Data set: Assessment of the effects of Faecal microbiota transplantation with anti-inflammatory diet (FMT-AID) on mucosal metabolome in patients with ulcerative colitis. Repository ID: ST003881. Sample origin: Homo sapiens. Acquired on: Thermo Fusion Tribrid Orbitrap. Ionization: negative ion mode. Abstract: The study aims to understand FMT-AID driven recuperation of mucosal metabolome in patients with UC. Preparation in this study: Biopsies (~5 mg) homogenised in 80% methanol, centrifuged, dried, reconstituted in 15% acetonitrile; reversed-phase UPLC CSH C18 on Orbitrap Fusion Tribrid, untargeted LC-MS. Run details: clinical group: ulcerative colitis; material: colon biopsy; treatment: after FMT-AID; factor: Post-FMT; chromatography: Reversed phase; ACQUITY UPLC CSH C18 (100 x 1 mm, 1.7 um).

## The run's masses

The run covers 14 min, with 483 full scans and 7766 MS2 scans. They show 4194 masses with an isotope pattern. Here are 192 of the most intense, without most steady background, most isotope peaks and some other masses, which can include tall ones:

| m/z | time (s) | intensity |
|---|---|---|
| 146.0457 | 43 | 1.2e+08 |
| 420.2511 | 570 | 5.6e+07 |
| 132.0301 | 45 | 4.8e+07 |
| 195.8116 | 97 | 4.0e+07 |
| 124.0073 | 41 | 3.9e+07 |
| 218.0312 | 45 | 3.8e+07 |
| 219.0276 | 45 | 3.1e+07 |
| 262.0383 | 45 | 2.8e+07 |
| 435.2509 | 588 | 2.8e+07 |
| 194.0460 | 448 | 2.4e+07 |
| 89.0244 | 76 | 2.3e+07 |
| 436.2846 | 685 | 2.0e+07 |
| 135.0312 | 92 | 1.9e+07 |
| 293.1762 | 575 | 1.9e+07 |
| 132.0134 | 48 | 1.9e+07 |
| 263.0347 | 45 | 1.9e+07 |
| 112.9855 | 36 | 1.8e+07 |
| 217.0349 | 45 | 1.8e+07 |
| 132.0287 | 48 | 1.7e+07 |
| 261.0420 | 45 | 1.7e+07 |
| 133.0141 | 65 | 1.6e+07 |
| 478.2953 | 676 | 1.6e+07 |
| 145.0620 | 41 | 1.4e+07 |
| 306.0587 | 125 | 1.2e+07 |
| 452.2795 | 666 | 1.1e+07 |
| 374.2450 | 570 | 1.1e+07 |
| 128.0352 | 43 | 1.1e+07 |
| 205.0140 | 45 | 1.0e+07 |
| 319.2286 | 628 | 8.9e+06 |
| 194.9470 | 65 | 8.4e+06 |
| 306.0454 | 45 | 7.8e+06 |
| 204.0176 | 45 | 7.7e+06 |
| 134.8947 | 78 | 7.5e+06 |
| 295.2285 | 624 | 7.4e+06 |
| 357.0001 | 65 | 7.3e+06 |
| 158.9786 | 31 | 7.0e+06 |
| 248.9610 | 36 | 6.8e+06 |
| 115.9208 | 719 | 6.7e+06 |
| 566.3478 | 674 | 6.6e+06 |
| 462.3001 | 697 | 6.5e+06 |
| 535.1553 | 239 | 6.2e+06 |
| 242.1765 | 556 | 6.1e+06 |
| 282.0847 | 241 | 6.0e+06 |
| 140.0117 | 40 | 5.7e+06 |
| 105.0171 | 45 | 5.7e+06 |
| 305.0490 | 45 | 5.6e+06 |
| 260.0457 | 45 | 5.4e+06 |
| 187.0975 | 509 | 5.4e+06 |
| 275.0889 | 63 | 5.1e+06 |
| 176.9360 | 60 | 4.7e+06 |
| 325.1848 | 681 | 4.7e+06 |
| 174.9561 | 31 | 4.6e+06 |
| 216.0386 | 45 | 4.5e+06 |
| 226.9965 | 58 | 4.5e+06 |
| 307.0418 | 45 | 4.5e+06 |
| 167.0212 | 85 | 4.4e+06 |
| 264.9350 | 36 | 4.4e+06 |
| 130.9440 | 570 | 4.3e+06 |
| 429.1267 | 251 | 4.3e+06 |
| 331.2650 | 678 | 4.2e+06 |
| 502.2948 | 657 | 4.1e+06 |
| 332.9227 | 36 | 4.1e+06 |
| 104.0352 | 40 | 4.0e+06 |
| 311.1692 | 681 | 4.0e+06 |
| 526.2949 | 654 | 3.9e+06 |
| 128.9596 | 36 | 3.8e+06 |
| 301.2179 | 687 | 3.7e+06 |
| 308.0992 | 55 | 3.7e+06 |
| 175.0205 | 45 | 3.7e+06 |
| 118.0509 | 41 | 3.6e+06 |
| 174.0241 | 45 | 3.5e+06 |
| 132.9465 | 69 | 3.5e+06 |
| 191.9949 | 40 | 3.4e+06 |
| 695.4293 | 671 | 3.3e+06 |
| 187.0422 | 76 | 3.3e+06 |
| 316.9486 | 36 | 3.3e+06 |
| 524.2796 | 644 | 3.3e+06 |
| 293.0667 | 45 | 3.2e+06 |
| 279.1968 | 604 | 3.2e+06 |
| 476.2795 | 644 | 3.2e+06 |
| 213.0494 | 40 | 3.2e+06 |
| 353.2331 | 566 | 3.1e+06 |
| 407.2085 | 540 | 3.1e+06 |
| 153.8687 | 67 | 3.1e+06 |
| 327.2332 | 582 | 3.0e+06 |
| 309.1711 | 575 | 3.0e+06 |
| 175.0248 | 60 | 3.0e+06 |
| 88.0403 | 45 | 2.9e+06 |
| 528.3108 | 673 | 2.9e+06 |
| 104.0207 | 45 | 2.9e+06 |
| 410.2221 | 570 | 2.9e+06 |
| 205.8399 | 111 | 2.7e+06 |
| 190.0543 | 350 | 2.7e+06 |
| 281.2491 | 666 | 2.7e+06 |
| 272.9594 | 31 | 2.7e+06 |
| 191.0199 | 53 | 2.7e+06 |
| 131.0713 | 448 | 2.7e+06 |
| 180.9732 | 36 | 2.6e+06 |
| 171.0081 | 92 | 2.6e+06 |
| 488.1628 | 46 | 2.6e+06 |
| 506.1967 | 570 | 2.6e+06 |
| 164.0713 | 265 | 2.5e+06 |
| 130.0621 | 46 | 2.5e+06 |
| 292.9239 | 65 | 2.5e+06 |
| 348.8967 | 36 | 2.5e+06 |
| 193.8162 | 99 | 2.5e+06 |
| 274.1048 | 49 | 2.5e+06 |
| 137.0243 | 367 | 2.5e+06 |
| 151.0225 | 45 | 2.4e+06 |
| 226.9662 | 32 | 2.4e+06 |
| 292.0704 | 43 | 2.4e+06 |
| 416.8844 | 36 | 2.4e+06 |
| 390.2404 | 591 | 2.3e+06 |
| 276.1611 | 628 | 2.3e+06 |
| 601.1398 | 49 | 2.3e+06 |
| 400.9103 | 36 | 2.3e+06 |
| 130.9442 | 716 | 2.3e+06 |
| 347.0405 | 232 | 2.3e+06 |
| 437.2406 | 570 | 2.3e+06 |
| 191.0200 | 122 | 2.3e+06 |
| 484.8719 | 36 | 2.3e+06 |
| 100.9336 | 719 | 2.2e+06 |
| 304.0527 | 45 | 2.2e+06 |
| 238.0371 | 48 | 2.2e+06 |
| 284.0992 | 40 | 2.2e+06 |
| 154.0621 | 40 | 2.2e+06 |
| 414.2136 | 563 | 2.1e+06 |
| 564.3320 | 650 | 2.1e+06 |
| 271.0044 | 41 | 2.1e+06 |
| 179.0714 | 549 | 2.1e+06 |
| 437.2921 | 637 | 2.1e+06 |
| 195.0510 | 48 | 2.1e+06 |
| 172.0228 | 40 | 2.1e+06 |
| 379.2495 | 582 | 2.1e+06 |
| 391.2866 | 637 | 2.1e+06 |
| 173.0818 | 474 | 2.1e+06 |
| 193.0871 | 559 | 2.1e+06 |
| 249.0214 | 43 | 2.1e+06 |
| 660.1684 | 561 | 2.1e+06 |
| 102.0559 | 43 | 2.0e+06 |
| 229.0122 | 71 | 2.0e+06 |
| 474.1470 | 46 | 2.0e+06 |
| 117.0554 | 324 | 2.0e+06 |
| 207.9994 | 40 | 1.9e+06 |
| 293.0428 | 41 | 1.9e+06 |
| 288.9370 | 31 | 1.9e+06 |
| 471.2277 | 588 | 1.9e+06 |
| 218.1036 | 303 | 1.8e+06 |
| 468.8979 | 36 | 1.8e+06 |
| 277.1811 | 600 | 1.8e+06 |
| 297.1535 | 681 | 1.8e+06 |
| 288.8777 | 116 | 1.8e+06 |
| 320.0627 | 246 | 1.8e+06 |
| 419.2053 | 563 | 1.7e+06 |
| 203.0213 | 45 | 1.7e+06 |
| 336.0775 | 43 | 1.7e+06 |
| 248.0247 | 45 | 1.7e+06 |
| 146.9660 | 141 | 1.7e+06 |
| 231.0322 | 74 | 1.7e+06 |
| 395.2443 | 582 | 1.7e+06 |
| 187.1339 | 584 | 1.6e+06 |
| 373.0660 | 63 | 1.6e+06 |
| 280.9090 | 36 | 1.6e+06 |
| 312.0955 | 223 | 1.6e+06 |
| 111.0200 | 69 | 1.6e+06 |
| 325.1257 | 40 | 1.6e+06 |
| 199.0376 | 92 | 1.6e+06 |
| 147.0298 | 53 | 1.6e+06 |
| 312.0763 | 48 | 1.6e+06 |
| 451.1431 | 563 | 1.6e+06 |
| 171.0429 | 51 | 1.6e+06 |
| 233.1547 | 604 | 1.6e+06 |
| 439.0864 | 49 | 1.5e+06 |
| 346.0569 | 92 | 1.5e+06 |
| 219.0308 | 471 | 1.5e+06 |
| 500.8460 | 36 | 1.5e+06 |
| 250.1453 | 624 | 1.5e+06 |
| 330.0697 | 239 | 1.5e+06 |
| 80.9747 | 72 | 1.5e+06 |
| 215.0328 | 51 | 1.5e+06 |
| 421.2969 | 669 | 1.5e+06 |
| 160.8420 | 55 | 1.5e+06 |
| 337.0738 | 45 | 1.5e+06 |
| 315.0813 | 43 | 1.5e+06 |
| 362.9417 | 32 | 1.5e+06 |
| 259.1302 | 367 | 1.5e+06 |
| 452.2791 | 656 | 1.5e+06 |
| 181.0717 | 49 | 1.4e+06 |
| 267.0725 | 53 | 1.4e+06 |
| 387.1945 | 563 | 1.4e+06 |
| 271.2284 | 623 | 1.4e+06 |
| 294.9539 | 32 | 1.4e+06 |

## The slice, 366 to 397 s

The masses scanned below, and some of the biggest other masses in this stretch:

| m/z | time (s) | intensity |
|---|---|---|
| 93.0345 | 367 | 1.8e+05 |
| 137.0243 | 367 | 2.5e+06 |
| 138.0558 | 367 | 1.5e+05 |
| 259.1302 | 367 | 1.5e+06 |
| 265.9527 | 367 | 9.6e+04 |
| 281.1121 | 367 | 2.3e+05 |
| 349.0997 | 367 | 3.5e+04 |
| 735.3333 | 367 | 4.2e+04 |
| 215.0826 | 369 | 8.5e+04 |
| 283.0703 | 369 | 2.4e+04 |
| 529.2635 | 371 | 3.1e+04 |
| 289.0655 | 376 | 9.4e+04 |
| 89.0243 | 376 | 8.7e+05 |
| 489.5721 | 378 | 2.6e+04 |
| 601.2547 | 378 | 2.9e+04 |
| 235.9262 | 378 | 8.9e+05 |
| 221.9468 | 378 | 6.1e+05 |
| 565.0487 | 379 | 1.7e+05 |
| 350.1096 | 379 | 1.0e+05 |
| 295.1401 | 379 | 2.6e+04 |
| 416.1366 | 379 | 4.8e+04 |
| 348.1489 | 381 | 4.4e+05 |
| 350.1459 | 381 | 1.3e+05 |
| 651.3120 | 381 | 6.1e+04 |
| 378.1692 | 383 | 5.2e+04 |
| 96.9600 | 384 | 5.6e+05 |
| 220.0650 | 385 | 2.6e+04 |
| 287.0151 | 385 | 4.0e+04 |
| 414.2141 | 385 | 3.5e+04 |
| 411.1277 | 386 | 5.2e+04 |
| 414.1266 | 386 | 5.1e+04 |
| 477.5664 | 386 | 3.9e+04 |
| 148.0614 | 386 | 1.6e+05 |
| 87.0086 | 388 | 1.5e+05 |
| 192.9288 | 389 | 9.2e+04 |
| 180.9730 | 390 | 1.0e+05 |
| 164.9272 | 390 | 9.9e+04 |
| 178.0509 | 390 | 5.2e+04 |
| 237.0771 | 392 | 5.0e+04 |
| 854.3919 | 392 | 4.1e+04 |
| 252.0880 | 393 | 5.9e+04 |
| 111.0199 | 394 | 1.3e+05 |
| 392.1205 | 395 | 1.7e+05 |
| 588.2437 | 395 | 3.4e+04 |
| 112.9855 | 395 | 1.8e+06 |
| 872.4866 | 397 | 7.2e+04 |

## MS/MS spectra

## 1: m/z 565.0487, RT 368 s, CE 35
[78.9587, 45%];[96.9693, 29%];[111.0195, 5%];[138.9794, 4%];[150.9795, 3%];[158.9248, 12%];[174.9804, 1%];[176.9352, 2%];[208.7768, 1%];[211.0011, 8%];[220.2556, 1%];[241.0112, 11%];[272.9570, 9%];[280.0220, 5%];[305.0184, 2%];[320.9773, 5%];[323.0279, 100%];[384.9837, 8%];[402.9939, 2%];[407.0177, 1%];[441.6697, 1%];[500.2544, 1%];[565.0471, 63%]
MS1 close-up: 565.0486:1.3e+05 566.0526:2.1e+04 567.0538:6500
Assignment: Level 2: Uridine diphosphate glucose | C15H24N2O17P2 | [M-H]- | OP(=O)(OCC1OC(n2ccc(O)nc2=O)C(O)C1O)OP(=O)(O)OC1OC(CO)C(O)C(O)C1O No standard was run, so an isomer is possible. Compound class: Nucleosides, nucleotides, and analogues / Pyrimidine nucleotides.
Peak assignments:
78.9587 O3P-
96.9693 H2O4P-
111.0195 C4H3N2O2-
138.9794 C2H4O5P-
150.9795 C3H4O5P-
211.0011 C5H8O7P-
241.0112 C6H10O8P-
280.0220 C8H11NO8P-
320.9773 C6H11O11P2-
384.9837 C9H11N2O11P2-
565.0471 C15H23N2O17P2- (precursor)

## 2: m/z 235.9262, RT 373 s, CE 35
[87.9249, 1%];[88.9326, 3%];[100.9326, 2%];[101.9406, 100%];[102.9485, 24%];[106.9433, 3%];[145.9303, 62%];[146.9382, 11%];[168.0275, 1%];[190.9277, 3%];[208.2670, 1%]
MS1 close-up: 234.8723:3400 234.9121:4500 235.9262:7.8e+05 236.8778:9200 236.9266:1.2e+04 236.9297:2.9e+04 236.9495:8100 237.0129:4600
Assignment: Reads as inorganic or metal-containing ion.

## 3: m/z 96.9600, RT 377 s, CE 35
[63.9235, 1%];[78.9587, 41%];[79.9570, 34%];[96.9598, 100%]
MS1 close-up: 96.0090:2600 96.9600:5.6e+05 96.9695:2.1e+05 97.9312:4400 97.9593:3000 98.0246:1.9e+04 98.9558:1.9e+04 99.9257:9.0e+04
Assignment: The ion is HO4S-. Possibly formed in the source.

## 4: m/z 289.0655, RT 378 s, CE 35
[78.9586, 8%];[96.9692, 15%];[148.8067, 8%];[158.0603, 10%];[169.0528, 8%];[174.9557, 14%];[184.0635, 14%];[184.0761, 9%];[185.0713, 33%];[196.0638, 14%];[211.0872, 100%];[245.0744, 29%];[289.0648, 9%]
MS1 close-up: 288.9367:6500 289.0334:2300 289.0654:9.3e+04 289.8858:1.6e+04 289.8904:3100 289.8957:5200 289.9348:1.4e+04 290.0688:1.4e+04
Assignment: The ion is C14H13N2O3S-.
Peak assignments:
158.0603 C10H8NO-
184.0635 C11H8N2O-•
184.0761 C12H10NO-
185.0713 C11H9N2O-
196.0638 C12H8N2O-•
211.0872 C13H11N2O-
245.0744 C13H13N2OS-
289.0648 C14H13N2O3S- (precursor)

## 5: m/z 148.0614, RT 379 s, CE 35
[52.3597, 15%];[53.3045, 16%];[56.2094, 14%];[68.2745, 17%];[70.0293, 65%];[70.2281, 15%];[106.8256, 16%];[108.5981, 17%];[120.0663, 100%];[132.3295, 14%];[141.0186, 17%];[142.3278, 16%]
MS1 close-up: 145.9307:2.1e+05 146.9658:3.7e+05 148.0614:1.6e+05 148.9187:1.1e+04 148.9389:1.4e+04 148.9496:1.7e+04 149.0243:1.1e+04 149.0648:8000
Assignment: Ion formula probably C5H10NO4-.
Peak assignments:
70.0293 C3H4NO-
120.0663 C4H10NO3-

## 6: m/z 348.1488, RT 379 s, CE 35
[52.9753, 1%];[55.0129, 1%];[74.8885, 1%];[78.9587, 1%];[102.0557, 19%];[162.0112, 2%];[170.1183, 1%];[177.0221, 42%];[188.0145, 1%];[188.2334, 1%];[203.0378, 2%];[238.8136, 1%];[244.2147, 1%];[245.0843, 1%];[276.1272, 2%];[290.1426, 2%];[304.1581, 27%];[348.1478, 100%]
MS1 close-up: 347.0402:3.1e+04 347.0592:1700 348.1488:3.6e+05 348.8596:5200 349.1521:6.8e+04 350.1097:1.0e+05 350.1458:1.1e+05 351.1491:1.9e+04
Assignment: Ion C18H23ClN3O2-, likely [M-H]- of C18H24ClN3O2; structure open. Likely class: Quinolines and derivatives.
Ranked candidates for C18H24ClN3O2 [M-H]-:
0.18 CCN(CCCC(C)Nc1ccnc2cc(Cl)ccc12)CC(=O)O (in silico)
0.82 other
Peak assignments:
102.0557 C4H8NO2-
177.0221 C9H6ClN2-
203.0378 C11H8ClN2-
276.1272 C15H19ClN3-
290.1426 C16H21ClN3-
304.1581 C17H23ClN3-
348.1478 C18H23ClN3O2- (precursor)

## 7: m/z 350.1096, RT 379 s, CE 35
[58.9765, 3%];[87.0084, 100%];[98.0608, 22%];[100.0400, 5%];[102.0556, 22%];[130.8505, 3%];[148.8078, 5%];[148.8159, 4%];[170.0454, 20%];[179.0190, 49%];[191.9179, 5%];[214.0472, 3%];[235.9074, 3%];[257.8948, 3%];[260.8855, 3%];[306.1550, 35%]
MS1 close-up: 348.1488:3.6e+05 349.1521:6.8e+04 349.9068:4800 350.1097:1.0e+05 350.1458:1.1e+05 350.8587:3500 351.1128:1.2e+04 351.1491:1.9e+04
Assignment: Ion C13H20NO10-, likely [M-H]- of C13H21NO10; structure open. Likely class: Organooxygen compounds. The spectrum may be mixed.
Peak assignments:
87.0084 C3H3O3-
98.0608 C5H8NO-
100.0400 C4H6NO2-
102.0556 C4H8NO2-
170.0454 C7H8NO4-
179.0190 C5H7O7-

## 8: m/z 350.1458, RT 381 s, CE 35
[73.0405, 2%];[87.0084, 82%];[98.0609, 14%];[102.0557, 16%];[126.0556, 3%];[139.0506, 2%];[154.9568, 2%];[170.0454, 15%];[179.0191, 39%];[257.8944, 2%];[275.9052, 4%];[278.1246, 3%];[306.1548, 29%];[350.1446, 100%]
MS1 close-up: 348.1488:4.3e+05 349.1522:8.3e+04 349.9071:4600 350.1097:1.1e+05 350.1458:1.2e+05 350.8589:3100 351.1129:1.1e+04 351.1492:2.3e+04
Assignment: The ion is C18H23ClN3O2-. The selected precursor is its M+2 isotope peak.

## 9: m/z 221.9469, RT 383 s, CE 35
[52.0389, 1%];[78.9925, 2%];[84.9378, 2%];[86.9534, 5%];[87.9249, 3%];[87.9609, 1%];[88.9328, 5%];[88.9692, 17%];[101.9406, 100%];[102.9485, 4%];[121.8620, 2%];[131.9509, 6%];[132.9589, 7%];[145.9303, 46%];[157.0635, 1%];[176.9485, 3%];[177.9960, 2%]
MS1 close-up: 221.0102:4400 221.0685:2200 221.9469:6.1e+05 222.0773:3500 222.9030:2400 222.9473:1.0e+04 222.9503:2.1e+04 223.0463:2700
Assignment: Reads as inorganic or metal-containing ion.

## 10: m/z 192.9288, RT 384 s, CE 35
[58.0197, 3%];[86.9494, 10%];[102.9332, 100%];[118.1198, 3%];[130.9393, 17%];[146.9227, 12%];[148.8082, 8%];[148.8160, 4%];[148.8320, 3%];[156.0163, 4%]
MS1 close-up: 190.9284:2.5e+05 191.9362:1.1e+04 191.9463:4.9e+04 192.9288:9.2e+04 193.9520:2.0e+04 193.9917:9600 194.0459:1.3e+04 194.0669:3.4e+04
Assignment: Reads as inorganic or metal-containing ion.

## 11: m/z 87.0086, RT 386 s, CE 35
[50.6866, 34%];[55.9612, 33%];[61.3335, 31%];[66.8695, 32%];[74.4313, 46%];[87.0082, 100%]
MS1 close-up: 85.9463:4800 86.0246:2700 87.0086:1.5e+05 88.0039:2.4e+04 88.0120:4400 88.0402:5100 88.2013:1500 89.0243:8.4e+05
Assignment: The ion is C3H3O3-. Possibly formed in the source. Some main peaks are unassigned, so the spectrum may be mixed.

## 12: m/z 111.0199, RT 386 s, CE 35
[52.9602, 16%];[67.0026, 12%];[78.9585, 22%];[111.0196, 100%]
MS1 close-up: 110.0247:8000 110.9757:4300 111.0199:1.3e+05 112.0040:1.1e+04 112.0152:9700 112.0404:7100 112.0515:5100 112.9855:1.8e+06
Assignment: Ion formula probably C4H3N2O2-.

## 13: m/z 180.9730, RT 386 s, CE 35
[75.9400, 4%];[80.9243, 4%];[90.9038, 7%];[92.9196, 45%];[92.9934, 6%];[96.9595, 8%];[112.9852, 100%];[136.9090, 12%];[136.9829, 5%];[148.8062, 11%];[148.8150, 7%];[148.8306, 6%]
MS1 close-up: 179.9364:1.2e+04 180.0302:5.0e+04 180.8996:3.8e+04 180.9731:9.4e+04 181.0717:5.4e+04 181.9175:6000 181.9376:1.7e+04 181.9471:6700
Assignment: Ion C3HF3NaO4-, likely [M-H+HCOONa]- of C2HF3O2; structure open. Another ion of the same compound would help confirm this. The spectrum may be mixed.
Peak assignments:
112.9852 C2F3O2-
136.9829 C2HF3NaO2-

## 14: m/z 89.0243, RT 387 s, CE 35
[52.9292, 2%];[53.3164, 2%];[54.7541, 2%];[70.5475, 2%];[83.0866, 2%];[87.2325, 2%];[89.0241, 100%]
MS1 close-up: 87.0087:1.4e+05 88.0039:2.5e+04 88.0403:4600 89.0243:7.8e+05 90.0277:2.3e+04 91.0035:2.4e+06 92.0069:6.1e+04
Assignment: The ion is C3H5O3-. This scan alone may not settle the call.

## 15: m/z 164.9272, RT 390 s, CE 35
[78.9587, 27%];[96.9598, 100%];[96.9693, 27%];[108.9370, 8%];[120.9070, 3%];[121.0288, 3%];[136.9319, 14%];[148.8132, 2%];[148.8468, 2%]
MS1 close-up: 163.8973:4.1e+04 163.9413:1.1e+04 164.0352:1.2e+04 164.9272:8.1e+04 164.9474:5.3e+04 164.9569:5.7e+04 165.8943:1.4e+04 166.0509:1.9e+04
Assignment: Reads as inorganic or metal-containing ion. The spectrum may be mixed.

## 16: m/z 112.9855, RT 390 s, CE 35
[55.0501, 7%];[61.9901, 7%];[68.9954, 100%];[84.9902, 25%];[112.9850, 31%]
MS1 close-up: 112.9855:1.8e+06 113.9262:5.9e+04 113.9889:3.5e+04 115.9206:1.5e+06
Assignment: [M-H]- of C2HF3O2, probably Trifluoroacetic acid, O=C(O)C(F)(F)F.
Ranked candidates for C2HF3O2 [M-H]-:
0.81 Trifluoroacetic acid, O=C(O)C(F)(F)F
0.19 other
Peak assignments:
68.9954 CF3-
84.9902 CF3O-
112.9850 C2F3O2- (precursor)

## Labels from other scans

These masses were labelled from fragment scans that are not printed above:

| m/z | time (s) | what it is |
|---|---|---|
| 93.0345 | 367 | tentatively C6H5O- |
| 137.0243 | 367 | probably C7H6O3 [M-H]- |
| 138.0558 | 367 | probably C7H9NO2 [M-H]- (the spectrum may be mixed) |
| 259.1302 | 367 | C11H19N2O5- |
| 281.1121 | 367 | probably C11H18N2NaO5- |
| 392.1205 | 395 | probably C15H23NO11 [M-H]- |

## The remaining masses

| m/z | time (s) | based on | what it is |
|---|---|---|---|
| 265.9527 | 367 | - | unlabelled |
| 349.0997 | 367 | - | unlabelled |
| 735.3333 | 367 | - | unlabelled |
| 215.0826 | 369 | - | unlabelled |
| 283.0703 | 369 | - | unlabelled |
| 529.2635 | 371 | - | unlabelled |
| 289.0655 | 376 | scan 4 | C14H13N2O3S- |
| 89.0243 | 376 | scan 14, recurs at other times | probably C3H5O3- (perhaps background, or a peak's tail) |
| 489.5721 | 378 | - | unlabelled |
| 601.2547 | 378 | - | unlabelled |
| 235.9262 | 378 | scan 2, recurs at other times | probably an inorganic or metal-containing ion (perhaps background, or a peak's tail) |
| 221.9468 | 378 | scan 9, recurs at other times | probably an inorganic or metal-containing ion (perhaps background, or a peak's tail) |
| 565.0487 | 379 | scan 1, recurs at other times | putatively Uridine diphosphate glucose or an isomer, C15H24N2O17P2 [M-H]- (perhaps background, or a peak's tail) |
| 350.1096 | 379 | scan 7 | probably C13H21NO10 [M-H]- (the spectrum may be mixed) |
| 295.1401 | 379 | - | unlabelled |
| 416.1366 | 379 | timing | probably [M-H+HCOONa]- of the molecule that gives 348.1489 (C18H24ClN3O2) |
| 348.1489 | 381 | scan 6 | probably C18H24ClN3O2 [M-H]- |
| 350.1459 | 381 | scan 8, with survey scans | probably an isotope peak of 348.1489 |
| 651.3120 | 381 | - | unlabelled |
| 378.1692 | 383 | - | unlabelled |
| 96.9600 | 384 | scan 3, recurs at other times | probably HO4S- (perhaps background, or a peak's tail) |
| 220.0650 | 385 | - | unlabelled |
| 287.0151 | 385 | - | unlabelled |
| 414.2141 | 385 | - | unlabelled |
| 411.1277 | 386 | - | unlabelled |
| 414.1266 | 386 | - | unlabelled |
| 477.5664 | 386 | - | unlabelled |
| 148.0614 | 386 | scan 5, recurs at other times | tentatively C5H10NO4- (perhaps background, or a peak's tail) |
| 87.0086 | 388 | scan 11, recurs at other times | probably C3H3O3- (the spectrum may be mixed) (perhaps background, or a peak's tail) |
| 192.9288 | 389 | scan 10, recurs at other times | probably an inorganic or metal-containing ion (perhaps background, or a peak's tail) |
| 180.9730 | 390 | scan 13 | probably C2HF3O2 [M-H+HCOONa]- (the spectrum may be mixed) |
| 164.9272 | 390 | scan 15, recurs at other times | probably an inorganic or metal-containing ion (perhaps background, or a peak's tail) |
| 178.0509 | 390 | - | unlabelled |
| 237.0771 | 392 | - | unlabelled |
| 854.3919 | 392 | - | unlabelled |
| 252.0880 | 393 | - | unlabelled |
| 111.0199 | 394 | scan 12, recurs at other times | tentatively C4H3N2O2- (perhaps background, or a peak's tail) |
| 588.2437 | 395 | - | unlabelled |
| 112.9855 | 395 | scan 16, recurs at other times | likely Trifluoroacetic acid, C2HF3O2 [M-H]-, usually a lab contaminant (perhaps background, or a peak's tail) |
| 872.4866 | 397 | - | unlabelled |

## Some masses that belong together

- At 381 s, 2 masses probably come from one molecule, C18H24ClN3O2: 348.1489 [M-H]- and 416.1366 [M-H+HCOONa]-.